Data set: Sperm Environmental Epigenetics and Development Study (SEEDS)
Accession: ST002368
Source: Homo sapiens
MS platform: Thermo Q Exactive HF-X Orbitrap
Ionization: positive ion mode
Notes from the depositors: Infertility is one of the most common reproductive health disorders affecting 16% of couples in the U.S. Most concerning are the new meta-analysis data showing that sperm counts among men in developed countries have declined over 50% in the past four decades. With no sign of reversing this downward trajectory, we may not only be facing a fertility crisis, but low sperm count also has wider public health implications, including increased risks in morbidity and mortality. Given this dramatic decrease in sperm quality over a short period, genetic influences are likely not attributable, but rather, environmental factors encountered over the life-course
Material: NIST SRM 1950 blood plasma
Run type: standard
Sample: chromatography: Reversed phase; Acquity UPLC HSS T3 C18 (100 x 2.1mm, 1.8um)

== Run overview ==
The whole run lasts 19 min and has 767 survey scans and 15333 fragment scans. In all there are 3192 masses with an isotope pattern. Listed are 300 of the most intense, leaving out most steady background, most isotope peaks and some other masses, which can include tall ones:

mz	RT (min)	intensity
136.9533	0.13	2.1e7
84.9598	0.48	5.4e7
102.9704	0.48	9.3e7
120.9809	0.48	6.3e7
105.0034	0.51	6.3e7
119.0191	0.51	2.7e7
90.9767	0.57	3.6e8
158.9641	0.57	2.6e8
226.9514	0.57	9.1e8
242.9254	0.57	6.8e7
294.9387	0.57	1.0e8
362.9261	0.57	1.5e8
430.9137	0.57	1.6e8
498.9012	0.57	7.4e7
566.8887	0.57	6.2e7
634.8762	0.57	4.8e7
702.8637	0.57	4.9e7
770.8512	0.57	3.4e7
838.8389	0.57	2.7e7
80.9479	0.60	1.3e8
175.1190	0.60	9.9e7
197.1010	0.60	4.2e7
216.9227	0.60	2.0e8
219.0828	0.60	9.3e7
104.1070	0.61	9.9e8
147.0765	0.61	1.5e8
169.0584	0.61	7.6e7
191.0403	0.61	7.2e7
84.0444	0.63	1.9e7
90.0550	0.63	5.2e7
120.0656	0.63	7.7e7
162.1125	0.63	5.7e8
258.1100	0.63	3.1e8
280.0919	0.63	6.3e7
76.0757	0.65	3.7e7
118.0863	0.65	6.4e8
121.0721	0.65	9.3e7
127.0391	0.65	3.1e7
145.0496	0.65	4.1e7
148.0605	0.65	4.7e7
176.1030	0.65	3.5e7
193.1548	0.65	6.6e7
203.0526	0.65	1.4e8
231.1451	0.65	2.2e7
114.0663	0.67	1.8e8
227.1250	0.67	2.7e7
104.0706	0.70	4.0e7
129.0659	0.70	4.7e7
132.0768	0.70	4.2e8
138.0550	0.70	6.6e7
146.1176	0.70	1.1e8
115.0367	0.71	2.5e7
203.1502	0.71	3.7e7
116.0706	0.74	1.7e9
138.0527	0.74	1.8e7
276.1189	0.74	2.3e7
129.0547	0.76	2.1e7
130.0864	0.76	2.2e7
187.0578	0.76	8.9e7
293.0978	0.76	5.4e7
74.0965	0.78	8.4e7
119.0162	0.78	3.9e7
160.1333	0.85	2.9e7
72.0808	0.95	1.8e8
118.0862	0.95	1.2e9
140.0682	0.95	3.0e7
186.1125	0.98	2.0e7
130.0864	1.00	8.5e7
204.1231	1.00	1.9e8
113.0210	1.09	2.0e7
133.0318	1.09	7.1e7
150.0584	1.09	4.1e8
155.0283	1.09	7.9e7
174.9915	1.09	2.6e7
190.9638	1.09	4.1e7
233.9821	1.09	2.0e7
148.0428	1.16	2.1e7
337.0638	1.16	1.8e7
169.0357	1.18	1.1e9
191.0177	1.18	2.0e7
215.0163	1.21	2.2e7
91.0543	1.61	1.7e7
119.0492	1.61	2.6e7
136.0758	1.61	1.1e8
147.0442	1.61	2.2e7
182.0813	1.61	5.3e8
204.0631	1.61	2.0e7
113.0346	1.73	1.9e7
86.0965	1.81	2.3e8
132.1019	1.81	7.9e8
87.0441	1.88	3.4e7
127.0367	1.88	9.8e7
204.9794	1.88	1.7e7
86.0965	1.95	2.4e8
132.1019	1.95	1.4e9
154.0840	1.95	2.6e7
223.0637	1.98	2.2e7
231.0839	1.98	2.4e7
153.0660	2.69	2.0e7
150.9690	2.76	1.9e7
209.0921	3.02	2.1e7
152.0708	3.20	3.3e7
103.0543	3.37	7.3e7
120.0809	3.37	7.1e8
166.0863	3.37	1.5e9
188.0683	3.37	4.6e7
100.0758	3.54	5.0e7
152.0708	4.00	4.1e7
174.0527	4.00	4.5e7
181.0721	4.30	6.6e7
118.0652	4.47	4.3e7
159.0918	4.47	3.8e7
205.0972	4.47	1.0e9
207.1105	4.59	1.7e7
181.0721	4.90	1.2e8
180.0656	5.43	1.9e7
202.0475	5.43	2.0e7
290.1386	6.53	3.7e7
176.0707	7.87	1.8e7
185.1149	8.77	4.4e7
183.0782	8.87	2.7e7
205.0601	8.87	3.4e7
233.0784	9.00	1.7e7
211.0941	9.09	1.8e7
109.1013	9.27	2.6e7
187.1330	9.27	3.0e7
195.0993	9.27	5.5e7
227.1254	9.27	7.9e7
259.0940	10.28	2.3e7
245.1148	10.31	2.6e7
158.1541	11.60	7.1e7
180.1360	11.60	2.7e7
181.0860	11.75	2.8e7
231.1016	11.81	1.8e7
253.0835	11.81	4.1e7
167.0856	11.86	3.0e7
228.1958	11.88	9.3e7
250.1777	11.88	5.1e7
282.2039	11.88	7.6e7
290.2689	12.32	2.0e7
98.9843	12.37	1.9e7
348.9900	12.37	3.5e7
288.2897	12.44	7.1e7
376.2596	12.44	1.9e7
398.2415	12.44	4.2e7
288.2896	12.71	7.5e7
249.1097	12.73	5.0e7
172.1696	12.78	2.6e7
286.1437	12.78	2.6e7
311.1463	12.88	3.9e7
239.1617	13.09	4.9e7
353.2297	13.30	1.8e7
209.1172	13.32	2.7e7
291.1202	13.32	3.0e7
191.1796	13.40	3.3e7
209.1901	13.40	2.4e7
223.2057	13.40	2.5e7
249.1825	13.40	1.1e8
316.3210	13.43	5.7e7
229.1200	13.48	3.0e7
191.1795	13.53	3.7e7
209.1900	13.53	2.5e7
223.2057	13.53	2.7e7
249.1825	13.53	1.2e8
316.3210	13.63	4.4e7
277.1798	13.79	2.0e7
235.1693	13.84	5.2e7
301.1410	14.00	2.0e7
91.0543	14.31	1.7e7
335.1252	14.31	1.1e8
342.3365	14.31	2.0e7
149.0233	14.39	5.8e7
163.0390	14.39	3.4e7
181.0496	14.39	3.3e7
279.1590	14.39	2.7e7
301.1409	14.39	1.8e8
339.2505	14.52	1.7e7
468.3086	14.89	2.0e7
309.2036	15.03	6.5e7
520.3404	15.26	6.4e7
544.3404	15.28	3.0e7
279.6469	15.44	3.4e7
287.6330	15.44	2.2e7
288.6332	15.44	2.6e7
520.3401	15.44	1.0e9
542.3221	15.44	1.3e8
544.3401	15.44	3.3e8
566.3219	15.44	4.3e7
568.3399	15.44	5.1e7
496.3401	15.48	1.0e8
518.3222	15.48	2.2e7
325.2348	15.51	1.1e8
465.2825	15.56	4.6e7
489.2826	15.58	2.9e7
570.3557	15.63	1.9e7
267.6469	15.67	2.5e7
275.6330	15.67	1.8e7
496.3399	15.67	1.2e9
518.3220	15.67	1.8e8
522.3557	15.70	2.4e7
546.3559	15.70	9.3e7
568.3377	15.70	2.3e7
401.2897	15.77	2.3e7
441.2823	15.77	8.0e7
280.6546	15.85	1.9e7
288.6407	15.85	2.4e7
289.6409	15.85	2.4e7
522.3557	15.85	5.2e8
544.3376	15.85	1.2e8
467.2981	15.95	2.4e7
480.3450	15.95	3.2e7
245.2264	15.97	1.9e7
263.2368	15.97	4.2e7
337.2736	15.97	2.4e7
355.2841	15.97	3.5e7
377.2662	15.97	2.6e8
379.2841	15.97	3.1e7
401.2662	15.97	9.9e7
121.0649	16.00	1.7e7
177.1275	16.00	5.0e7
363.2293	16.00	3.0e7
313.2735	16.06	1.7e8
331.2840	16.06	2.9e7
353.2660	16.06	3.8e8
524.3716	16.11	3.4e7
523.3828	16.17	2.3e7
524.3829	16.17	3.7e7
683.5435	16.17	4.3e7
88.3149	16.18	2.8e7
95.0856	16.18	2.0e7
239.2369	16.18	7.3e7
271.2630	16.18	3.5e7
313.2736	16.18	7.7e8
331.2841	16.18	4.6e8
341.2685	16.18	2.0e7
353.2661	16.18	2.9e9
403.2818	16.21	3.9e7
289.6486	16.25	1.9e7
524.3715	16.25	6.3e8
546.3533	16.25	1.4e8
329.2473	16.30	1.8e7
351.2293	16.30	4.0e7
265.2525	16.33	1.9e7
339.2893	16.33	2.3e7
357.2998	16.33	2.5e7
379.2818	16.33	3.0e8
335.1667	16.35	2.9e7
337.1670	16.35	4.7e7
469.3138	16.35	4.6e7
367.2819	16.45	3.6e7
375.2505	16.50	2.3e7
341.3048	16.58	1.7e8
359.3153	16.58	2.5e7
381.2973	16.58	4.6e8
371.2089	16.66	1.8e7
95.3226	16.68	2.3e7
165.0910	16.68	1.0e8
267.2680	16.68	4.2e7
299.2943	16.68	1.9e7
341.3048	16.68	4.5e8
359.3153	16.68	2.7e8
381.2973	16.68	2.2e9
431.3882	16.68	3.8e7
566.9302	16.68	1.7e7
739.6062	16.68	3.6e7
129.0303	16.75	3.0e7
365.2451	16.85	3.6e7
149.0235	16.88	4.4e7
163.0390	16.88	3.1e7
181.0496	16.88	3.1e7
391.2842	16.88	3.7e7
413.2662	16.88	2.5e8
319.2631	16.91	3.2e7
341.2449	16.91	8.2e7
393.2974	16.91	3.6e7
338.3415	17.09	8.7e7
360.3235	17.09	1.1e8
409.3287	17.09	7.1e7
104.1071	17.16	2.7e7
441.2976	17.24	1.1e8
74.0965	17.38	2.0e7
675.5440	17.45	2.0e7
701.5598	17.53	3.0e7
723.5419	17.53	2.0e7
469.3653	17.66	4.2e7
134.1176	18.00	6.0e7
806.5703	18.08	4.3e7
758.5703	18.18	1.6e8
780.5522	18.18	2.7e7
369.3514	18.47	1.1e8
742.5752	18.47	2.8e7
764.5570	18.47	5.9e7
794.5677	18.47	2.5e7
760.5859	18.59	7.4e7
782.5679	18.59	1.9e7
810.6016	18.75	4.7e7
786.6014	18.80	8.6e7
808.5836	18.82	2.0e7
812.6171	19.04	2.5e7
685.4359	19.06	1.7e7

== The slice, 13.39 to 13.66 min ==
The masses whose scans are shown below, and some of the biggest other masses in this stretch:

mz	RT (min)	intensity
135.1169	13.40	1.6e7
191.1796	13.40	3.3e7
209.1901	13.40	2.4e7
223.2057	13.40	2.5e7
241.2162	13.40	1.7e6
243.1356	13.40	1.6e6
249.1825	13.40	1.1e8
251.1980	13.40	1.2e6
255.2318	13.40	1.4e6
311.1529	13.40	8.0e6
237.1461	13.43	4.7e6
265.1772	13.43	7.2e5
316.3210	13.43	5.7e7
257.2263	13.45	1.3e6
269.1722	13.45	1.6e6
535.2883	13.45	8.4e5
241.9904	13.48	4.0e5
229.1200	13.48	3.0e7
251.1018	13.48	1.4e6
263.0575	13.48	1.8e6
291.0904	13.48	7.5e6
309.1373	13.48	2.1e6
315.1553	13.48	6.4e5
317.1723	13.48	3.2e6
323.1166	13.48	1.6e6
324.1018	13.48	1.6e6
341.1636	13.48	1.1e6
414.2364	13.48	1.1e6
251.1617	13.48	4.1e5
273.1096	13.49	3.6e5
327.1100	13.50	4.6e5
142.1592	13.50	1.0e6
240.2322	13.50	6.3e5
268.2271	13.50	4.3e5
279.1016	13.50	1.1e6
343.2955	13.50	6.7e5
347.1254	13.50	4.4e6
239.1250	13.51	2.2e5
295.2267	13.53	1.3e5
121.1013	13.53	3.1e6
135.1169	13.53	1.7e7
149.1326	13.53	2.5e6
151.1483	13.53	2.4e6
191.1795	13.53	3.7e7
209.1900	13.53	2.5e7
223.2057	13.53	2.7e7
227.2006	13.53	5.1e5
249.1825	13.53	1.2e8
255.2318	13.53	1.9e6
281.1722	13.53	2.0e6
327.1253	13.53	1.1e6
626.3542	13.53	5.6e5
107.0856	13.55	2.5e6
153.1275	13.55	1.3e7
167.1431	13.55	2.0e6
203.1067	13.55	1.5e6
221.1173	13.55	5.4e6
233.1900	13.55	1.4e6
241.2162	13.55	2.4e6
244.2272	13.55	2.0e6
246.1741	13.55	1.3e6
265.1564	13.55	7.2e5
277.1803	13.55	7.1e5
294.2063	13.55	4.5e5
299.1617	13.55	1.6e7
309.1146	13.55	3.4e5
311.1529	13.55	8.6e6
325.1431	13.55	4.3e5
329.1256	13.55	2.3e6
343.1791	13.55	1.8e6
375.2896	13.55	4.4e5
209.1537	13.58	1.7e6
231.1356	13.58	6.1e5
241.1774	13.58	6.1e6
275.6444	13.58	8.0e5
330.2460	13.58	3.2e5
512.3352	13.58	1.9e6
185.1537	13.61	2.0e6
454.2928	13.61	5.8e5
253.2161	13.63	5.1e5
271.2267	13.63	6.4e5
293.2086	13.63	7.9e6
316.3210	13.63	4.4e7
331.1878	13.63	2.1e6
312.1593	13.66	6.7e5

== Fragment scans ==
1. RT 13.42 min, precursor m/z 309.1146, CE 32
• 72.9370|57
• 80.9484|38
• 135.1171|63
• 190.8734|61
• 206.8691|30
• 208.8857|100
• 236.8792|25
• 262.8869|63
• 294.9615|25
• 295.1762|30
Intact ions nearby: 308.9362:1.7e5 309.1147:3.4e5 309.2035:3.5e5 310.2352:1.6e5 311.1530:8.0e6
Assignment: Fragments with one fitting formula: 135.1171 C10H15+. The spectrum may be mixed.

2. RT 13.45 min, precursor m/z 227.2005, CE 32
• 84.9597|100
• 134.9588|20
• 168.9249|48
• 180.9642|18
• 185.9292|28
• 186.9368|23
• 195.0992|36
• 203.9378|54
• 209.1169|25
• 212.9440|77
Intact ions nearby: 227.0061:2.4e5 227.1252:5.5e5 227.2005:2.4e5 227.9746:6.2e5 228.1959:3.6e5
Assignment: Tentative composition C14H27O2+. This ion alone may not settle the call. Much of the strong signal is not assigned to this ion. The spectrum may be mixed.

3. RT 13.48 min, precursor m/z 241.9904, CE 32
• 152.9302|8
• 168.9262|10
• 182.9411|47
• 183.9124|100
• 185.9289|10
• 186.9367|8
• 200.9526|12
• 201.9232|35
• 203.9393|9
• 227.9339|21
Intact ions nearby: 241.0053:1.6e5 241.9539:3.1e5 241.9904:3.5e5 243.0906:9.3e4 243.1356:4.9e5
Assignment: Reads as inorganic or metal-containing ion. The spectrum may be mixed.

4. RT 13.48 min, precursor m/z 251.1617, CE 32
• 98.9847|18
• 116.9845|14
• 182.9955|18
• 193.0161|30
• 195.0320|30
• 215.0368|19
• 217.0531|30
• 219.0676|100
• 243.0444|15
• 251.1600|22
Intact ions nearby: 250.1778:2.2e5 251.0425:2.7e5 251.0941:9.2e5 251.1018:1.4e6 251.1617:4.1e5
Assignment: Tentative composition C13H24NaO3+. This ion alone may not settle the call. The spectrum may be mixed.

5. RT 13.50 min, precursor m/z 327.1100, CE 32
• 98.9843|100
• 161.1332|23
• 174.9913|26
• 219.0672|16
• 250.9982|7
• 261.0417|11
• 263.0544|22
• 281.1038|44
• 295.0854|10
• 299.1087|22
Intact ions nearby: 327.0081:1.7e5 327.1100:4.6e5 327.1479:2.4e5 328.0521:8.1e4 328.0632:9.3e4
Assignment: Ranked ion formulas (unconfirmed): C11H20N4NaO4S+ 0.08. Mass differences fit CH2O2 to 281.1038. Fragments with one fitting formula: 161.1332 C12H17+. The spectrum may be mixed.

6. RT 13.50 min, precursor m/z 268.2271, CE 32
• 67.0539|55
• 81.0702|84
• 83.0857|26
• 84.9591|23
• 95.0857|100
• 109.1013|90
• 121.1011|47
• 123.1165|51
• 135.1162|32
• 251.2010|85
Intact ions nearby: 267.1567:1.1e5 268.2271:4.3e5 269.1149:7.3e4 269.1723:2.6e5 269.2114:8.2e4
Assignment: The ion is C16H30NO2+.
Peaks: 67.0539 C5H7+ | 81.0702 C6H9+ loss of C10H21NO2 | 83.0857 C6H11+ loss of C10H19NO2 | 95.0857 C7H11+ loss of C9H19NO2 | 109.1013 C8H13+ loss of C8H17NO2 | 121.1011 C9H13+ loss of C7H17NO2 | 123.1165 C9H15+ loss of C7H15NO2 | 135.1162 C10H15+ loss of C6H15NO2 | 251.2010 C16H27O2+ loss of NH3

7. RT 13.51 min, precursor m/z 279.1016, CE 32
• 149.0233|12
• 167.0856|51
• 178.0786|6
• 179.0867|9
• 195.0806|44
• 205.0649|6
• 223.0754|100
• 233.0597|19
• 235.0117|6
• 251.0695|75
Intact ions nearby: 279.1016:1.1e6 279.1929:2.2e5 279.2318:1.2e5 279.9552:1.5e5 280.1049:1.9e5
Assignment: C18H15O3+; most likely C18H14O3 as [M+H]+. No structure assigned.
Peaks: 149.0233 C8H5O3+ loss of C10H10 | 167.0856 C13H11+ loss of C5H4O3 | 195.0806 C14H11O+ loss of C4H4O2 | 205.0649 C15H9O+ loss of C3H6O2 | 223.0754 C15H11O2+ loss of C3H4O | 233.0597 C16H9O2+ loss of C2H6O | 251.0695 C16H11O3+ loss of C2H4
Structure candidates for C18H14O3 [M+H]+, most likely first: 2-ethoxy-3-phenylnaphthalene-1,4-dione, CCOC1=C(c2ccccc2)C(=O)c2ccccc2C1=O (0.34) | 2-ethoxy-6-phenylnaphthalene-1,4-dione, CCOC1=CC(=O)c2cc(-c3ccccc3)ccc2C1=O (0.12) | 2-(4-ethoxyphenyl)naphthalene-1,4-dione, CCOc1ccc(C2=CC(=O)c3ccccc3C2=O)cc1 (0.05) | 2-ethoxy-5-phenylnaphthalene-1,4-dione, CCOC1=CC(=O)c2c(cccc2-c2ccccc2)C1=O (0.03) | something else (0.46)

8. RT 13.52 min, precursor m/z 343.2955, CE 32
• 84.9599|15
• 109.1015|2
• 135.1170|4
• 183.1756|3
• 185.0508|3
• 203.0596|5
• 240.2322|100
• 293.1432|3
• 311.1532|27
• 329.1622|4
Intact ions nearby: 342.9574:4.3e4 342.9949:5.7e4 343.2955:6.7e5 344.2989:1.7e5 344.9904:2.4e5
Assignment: The ion is C19H39N2O3+.
Peaks: 135.1170 C10H15+ | 240.2322 C15H30NO+ loss of C4H9NO2

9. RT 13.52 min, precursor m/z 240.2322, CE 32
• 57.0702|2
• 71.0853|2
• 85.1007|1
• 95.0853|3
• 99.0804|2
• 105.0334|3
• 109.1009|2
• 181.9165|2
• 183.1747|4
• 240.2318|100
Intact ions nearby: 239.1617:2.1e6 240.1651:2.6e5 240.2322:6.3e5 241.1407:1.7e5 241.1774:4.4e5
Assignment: Appears at about the same time as scan 8, whose fragments include this mass, so it may be a piece formed before the scan. From this scan alone: The ion is C15H30NO+.
Peaks: 57.0702 C4H9+ loss of C11H21NO | 71.0853 C5H11+ loss of C10H19NO | 85.1007 C6H13+ loss of C9H17NO | 95.0853 C7H11+ loss of C8H19NO | 99.0804 C6H11O+ loss of C9H19N | 109.1009 C8H13+ loss of C7H17NO | 183.1747 C12H23O+ loss of C3H7N | 240.2318 C15H30NO+ (precursor)
Structure candidates for C15H31NO2 [M+H-H2O]+, most likely first: Lauric isopropanolamide, CCCCCCCCCCCC(=O)NCC(C)O (0.07) | N-(hydroxymethyl)tetradecanamide, CCCCCCCCCCCCCC(=O)NCO (0.05) | something else (0.88)

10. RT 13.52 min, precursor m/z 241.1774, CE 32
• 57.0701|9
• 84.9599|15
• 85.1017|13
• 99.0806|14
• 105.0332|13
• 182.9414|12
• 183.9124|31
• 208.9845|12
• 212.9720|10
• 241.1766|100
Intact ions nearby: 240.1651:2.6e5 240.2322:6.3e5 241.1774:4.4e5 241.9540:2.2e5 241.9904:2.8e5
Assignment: Tentative composition C12H26NaO3+. The call may need more than this one scan. The spectrum may be mixed.

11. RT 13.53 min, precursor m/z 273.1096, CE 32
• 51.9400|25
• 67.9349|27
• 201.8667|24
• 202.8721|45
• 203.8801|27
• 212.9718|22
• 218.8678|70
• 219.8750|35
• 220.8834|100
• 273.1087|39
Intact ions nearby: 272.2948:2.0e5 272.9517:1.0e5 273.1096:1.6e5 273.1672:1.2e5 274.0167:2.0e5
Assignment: Reads as inorganic or metal-containing ion. The spectrum may be mixed.

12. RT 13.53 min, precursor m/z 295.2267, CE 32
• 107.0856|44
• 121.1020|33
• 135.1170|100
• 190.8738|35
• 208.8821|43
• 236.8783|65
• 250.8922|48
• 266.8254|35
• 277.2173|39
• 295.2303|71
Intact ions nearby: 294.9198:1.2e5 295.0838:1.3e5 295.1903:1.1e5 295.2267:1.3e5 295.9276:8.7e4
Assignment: Mass differences fit H2O to 277.2173. Fragments with one fitting formula: 135.1170 C10H15+, 107.0856 C8H11+. The spectrum may be mixed.

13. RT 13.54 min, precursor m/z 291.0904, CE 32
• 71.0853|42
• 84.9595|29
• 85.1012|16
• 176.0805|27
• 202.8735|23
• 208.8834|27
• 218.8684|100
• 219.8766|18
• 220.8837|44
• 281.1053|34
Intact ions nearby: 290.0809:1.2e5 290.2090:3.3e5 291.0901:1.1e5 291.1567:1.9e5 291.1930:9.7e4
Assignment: Fragments with one fitting formula: 85.1012 C6H13+, 71.0853 C5H11+. The spectrum may be mixed.

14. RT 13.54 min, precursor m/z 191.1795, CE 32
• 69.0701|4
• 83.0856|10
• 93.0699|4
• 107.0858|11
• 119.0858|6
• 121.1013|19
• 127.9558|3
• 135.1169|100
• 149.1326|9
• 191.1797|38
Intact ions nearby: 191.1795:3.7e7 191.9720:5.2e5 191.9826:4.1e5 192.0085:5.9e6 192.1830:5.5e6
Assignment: Elutes with scan 2, and the two masses fit one molecule, C14H26O2, as [M+H]+ there and [M+H-2H2O]+ here. So this ion is probably C14H23+.
Peaks: 83.0856 C6H11+ loss of C8H12 | 93.0699 C7H9+ loss of C7H14 | 107.0858 C8H11+ loss of C6H12 | 119.0858 C9H11+ loss of C5H12 | 121.1013 C9H13+ loss of C5H10 | 135.1169 C10H15+ loss of C4H8 | 149.1326 C11H17+ loss of C3H6 | 191.1797 C14H23+ (precursor)

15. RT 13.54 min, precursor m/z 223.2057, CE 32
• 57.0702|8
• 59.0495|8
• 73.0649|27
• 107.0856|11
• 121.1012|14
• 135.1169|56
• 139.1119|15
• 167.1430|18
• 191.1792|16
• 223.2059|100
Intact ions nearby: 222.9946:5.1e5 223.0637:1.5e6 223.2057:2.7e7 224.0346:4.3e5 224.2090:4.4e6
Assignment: The ion is C15H27O+.
Peaks: 57.0702 C4H9+ loss of C11H18O | 59.0495 C3H7O+ loss of C12H20 | 73.0649 C4H9O+ loss of C11H18 | 107.0856 C8H11+ loss of C7H16O | 121.1012 C9H13+ loss of C6H14O | 135.1169 C10H15+ loss of C5H12O | 139.1119 C9H15O+ loss of C6H12 | 167.1430 C11H19O+ loss of C4H8 | 191.1792 C14H23+ loss of CH4O | 223.2059 C15H27O+ (precursor)

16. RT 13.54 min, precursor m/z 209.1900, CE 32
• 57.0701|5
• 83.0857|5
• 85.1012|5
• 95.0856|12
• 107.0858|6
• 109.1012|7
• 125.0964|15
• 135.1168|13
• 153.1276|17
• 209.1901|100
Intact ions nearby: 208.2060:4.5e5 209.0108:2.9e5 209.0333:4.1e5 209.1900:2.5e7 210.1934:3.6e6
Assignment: Appears at about the same time as scan 2, and the two masses fit one molecule, C14H26O2, as [M+H]+ there and [M+H-H2O]+ here. That would make the ion C14H25O+.
Peaks: 57.0701 C4H9+ loss of C10H16O | 83.0857 C6H11+ loss of C8H14O | 85.1012 C6H13+ loss of C8H12O | 95.0856 C7H11+ loss of C7H14O | 107.0858 C8H11+ loss of C6H14O | 109.1012 C8H13+ loss of C6H12O | 125.0964 C8H13O+ loss of C6H12 | 135.1168 C10H15+ loss of C4H10O | 153.1276 C10H17O+ loss of C4H8 | 209.1901 C14H25O+ (precursor)

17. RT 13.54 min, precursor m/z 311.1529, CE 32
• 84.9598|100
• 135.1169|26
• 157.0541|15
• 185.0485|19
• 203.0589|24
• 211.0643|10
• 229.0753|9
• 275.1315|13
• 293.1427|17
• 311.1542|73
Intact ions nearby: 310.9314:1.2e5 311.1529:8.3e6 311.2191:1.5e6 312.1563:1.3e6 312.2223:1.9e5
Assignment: Mass differences fit H2O to 293.1427, 2 H2O to 275.1315. Fragments with one fitting formula: 135.1169 C10H15+.

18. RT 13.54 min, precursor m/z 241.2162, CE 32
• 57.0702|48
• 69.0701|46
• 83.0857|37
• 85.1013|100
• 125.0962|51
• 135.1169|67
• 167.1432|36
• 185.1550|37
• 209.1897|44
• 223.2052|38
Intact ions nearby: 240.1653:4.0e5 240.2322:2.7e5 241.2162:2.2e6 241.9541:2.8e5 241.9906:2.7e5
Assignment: C15H29O2+; most likely C15H28O2 as [M+H]+. No structure assigned.
Peaks: 57.0702 C4H9+ loss of C11H20O2 | 69.0701 C5H9+ loss of C10H20O2 | 83.0857 C6H11+ loss of C9H18O2 | 85.1013 C6H13+ loss of C9H16O2 | 125.0962 C8H13O+ loss of C7H16O | 167.1432 C11H19O+ loss of C4H10O | 209.1897 C14H25O+ loss of CH4O | 223.2052 C15H27O+ loss of H2O

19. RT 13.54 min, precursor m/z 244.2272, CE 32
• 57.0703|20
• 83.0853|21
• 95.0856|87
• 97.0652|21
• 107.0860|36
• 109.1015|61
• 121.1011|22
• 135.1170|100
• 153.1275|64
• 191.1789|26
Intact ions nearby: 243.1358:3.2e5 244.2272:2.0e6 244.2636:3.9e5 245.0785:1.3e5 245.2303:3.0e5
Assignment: C14H30NO2+; most likely C14H26O2 as [M+NH4]+. No structure assigned.
Peaks: 57.0703 C4H9+ loss of C10H21NO2 | 83.0853 C6H11+ loss of C8H19NO2 | 95.0856 C7H11+ | 97.0652 C6H9O+ | 107.0860 C8H11+ | 109.1015 C8H13+ | 121.1011 C9H13+ | 191.1789 C14H23+ loss of 2 H2O + NH3
Structure candidates for C14H26O2 [M+NH4]+, most likely first: 2,4,7,9-Tetramethyl-5-decyne-4,7-diol, CC(C)CC(C)(O)C#CC(C)(O)CC(C)C (0.19) | 1,1-Diethoxy-3,7-dimethyl-2,6-octadiene, CCOC(C=C(C)CCC=C(C)C)OCC (0.09) | something else (0.72)

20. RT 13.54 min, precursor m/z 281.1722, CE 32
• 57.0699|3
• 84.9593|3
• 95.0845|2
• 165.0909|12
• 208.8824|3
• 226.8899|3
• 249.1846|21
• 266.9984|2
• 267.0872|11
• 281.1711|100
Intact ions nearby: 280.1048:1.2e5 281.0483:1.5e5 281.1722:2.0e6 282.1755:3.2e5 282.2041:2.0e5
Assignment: Tentative composition C14H26NaO4+. The call may need more than this one scan.

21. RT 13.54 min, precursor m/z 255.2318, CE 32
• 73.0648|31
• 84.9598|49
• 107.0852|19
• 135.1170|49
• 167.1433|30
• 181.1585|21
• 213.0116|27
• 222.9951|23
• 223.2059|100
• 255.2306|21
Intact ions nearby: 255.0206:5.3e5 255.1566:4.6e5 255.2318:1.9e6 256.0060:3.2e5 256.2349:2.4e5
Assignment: The ion is C16H31O2+.
Peaks: 73.0648 C4H9O+ loss of C12H22O | 107.0852 C8H11+ | 135.1170 C10H15+ | 167.1433 C11H19O+ loss of C5H12O | 181.1585 C12H21O+ loss of C4H10O | 223.2059 C15H27O+ loss of CH4O | 255.2306 C16H31O2+ (precursor)

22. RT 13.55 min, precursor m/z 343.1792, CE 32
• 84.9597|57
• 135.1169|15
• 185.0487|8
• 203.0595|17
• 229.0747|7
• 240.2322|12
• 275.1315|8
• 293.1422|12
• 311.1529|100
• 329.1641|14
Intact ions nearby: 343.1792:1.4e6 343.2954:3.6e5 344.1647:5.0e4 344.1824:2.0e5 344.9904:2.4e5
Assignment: Mass differences fit CH4O to 311.1529. Fragments with one fitting formula: 135.1169 C10H15+.

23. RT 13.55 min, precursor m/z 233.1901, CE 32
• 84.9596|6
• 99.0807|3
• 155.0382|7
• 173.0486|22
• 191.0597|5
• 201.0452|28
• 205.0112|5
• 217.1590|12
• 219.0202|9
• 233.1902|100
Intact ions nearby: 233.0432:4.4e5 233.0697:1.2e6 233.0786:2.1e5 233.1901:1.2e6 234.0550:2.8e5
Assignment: Tentative composition C16H25O+. The call may need more than this one scan. The spectrum may be mixed.

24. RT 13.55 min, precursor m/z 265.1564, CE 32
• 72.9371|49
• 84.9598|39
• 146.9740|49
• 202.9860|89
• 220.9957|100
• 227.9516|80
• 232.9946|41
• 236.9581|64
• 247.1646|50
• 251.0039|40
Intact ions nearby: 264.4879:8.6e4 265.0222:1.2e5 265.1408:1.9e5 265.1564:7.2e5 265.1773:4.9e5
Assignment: Appears at about the same time as scan 19, and together they fit one molecule, C14H26O2, as [M+NH4]+ there and [M+K]+ here. The ion is then C14H26KO2+.

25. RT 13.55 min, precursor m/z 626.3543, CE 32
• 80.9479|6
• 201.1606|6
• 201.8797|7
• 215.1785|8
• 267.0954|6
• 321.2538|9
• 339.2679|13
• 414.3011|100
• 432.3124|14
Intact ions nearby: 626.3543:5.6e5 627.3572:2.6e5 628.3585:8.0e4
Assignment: C32H52NO11+; most likely C32H51NO11 as [M+H]+. No structure assigned. This scan alone may not settle the call.
Peaks: 339.2679 C24H35O+ | 414.3011 C26H40NO3+ | 432.3124 C26H42NO4+ loss of C6H10O7
Structure candidates for C32H51NO11 [M+H]+, most likely first: Glycochenodeoxycholic acid 3-glucuronide, CC(CCC(=O)NCC(=O)O)C1CCC2C3C(O)CC4CC(OC5OC(C(=O)O)C(O)C(O)C5O)CCC4(C)C3CCC12C (0.22) | CC(CCC(=O)NCC(=O)O)C1CCC2C3CCC4CC(OC5OC(C(=O)O)C(O)C(O)C5O)CCC4(C)C3CC(O)C12C (in silico) (0.10) | something else (0.68)

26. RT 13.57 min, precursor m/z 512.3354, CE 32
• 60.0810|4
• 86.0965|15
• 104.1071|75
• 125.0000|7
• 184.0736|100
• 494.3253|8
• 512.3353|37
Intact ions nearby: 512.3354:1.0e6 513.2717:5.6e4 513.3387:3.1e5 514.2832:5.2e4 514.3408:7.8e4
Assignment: A weak lead: LPC 16:0;O, C24H50NO8P, [M+H]+.
Peaks: 86.0965 C5H12N+ | 104.1071 C5H14NO+ | 125.0000 C2H6O4P+ | 184.0736 C5H15NO4P+ | 494.3253 C24H49NO7P+ loss of H2O | 512.3353 C24H51NO8P+ (precursor)

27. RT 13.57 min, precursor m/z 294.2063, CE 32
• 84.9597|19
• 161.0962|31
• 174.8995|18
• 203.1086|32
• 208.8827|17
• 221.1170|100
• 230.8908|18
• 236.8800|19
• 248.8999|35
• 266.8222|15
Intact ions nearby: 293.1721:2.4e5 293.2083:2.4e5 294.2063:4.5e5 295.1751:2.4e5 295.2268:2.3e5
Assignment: The ion is C17H28NO3+. Much of the strong signal is not assigned to this ion.

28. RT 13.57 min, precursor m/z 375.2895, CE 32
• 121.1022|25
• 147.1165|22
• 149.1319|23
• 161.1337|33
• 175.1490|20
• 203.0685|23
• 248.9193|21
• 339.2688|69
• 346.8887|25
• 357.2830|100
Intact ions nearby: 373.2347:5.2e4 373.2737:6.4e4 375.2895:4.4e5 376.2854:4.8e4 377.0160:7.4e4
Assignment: The ion is C24H39O3+.

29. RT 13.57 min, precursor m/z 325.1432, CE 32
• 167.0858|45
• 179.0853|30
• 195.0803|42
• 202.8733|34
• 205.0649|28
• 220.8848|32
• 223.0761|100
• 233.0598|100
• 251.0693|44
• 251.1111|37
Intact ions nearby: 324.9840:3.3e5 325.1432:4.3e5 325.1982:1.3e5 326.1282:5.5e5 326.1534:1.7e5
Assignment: C20H21O4+; most likely C20H20O4 as [M+H]+. No structure assigned. The spectrum may be mixed.

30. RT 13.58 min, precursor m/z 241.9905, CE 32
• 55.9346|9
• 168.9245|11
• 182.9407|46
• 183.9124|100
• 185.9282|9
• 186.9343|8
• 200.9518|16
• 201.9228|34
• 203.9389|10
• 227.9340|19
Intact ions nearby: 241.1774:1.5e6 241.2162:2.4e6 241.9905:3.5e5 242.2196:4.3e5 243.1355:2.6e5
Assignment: Reads as inorganic or metal-containing ion. The spectrum may be mixed.

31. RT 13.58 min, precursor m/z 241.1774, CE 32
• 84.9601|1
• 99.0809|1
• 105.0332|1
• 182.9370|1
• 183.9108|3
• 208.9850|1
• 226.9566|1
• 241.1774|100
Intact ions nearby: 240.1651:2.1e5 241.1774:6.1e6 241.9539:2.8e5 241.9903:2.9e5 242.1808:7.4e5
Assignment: Unknown.

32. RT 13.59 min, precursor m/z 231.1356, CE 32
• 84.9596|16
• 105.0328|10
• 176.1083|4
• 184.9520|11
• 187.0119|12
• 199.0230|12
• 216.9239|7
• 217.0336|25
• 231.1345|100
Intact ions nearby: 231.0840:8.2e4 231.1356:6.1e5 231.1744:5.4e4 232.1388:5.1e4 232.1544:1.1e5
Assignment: Tentative composition C13H20NaO2+. This ion alone may not settle the call.

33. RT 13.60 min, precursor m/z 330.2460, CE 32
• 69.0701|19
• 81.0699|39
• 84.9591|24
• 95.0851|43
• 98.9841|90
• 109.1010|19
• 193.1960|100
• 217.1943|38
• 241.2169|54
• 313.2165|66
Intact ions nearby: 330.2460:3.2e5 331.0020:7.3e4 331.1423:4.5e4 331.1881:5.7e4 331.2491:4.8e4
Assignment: Fragments with one fitting formula: 109.1010 C8H13+, 95.0851 C7H11+, 81.0699 C6H9+, 69.0701 C5H9+.

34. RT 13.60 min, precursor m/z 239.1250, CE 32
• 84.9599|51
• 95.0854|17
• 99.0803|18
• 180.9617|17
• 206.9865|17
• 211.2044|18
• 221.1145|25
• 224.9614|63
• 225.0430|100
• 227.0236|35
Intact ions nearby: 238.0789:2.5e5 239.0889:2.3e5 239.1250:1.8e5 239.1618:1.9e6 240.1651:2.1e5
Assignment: Reads as metal adduct ion. The spectrum may be mixed.

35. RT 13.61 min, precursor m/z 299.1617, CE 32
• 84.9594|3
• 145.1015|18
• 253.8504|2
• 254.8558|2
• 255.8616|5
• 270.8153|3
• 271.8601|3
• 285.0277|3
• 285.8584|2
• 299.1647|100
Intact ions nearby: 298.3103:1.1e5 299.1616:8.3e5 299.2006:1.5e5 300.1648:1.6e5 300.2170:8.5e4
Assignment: Fragments with one fitting formula: 145.1015 C11H13+.

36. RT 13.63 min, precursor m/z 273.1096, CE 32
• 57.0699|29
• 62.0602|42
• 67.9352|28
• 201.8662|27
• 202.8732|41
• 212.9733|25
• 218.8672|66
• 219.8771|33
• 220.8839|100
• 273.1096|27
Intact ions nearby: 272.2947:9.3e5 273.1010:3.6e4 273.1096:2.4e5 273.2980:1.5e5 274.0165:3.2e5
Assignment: Reads as inorganic or metal-containing ion. This scan alone may not settle the call. The spectrum may be mixed.

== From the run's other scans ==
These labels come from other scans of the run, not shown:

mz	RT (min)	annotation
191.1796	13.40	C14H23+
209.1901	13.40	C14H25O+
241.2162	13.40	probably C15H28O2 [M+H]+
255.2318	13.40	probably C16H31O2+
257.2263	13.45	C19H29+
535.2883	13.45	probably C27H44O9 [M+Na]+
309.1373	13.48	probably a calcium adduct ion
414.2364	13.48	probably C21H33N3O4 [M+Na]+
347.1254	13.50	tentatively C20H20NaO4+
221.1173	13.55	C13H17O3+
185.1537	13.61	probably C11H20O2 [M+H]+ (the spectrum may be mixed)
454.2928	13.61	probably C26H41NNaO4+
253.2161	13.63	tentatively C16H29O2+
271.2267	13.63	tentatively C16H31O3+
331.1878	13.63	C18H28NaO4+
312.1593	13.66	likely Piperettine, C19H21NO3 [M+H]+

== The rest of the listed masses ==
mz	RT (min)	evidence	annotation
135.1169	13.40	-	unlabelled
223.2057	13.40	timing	probably [M+H-H2O]+ of the molecule that gives 241.2162 (C15H28O2)
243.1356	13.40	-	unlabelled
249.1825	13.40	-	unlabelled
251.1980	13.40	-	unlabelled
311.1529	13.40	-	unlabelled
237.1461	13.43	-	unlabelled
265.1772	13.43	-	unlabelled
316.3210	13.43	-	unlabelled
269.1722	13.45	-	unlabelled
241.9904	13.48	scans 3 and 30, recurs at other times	probably an inorganic or metal-containing ion (perhaps background, or a peak's tail)
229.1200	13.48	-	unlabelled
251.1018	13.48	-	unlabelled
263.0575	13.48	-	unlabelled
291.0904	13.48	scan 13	unlabelled
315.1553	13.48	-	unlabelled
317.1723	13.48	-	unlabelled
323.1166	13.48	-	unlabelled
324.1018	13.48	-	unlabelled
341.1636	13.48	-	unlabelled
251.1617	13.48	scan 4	tentatively C13H24NaO3+ (the spectrum may be mixed)
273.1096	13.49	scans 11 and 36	probably an inorganic or metal-containing ion
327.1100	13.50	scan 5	unlabelled
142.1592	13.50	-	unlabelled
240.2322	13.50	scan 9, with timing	C15H30NO+, probably an in-source fragment of the molecule that gives 343.2955 (C19H39N2O3+)
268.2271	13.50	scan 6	C16H30NO2+
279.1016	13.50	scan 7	probably C18H14O3 [M+H]+
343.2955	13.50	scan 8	C19H39N2O3+
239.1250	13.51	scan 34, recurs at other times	probably a metal adduct ion (perhaps background, or a peak's tail)
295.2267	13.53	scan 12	unlabelled
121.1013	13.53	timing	probably an in-source fragment of the molecule that gives 244.2272 (C14H26O2)
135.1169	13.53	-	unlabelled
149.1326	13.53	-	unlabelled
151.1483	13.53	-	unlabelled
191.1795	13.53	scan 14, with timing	probably [M+H-2H2O]+ of the molecule that gives 244.2272 (C14H26O2)
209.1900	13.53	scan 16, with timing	probably [M+H-H2O]+ of the molecule that gives 244.2272 (C14H26O2)
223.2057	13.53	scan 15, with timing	probably [M+H-H2O]+ of the molecule that gives 241.2162 (C15H28O2)
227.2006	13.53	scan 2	tentatively C14H27O2+ (the spectrum may be mixed)
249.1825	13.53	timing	probably [M+Na]+ of the molecule that gives 244.2272 (C14H26O2)
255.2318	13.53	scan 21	C16H31O2+
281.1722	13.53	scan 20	tentatively C14H26NaO4+
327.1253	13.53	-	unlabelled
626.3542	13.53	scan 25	probably C32H51NO11 [M+H]+
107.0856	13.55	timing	probably an in-source fragment of the molecule that gives 244.2272 (C14H26O2)
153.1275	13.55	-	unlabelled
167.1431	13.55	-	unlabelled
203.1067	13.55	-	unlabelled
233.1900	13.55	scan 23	tentatively C16H25O+ (the spectrum may be mixed)
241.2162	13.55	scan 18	probably C15H28O2 [M+H]+
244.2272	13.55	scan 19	probably C14H26O2 [M+NH4]+
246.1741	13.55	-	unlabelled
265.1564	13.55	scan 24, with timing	probably [M+K]+ of the molecule that gives 244.2272 (C14H26O2)
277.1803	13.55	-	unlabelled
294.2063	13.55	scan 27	probably C17H28NO3+ (the spectrum may be mixed)
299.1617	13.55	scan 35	unlabelled
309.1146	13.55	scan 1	unlabelled
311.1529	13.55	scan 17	unlabelled
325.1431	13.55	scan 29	probably C20H20O4 [M+H]+ (the spectrum may be mixed)
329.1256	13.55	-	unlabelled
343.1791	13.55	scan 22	unlabelled
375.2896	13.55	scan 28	probably C24H39O3+
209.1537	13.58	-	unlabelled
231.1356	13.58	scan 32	tentatively C13H20NaO2+
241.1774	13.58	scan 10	tentatively C12H26NaO3+ (the spectrum may be mixed)
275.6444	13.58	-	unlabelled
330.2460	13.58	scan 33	unlabelled
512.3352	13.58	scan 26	tentatively LPC 16:0;O, C24H50NO8P [M+H]+
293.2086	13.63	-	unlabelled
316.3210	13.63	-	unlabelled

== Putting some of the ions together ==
- At 13.40 min, 2 masses probably come from one molecule, C15H28O2: 241.2162 [M+H]+ and 223.2057 [M+H-H2O]+.
- At 13.55 min, 2 masses probably come from one molecule, C15H28O2: 241.2162 [M+H]+ and 223.2057 [M+H-H2O]+.
- At 13.55 min, 7 masses probably come from one molecule, C14H26O2: 244.2272 [M+NH4]+, 249.1825 [M+Na]+, 265.1564 [M+K]+, 209.1900 [M+H-H2O]+, 191.1795 [M+H-2H2O]+, 107.0856 fragment and 121.1013 fragment.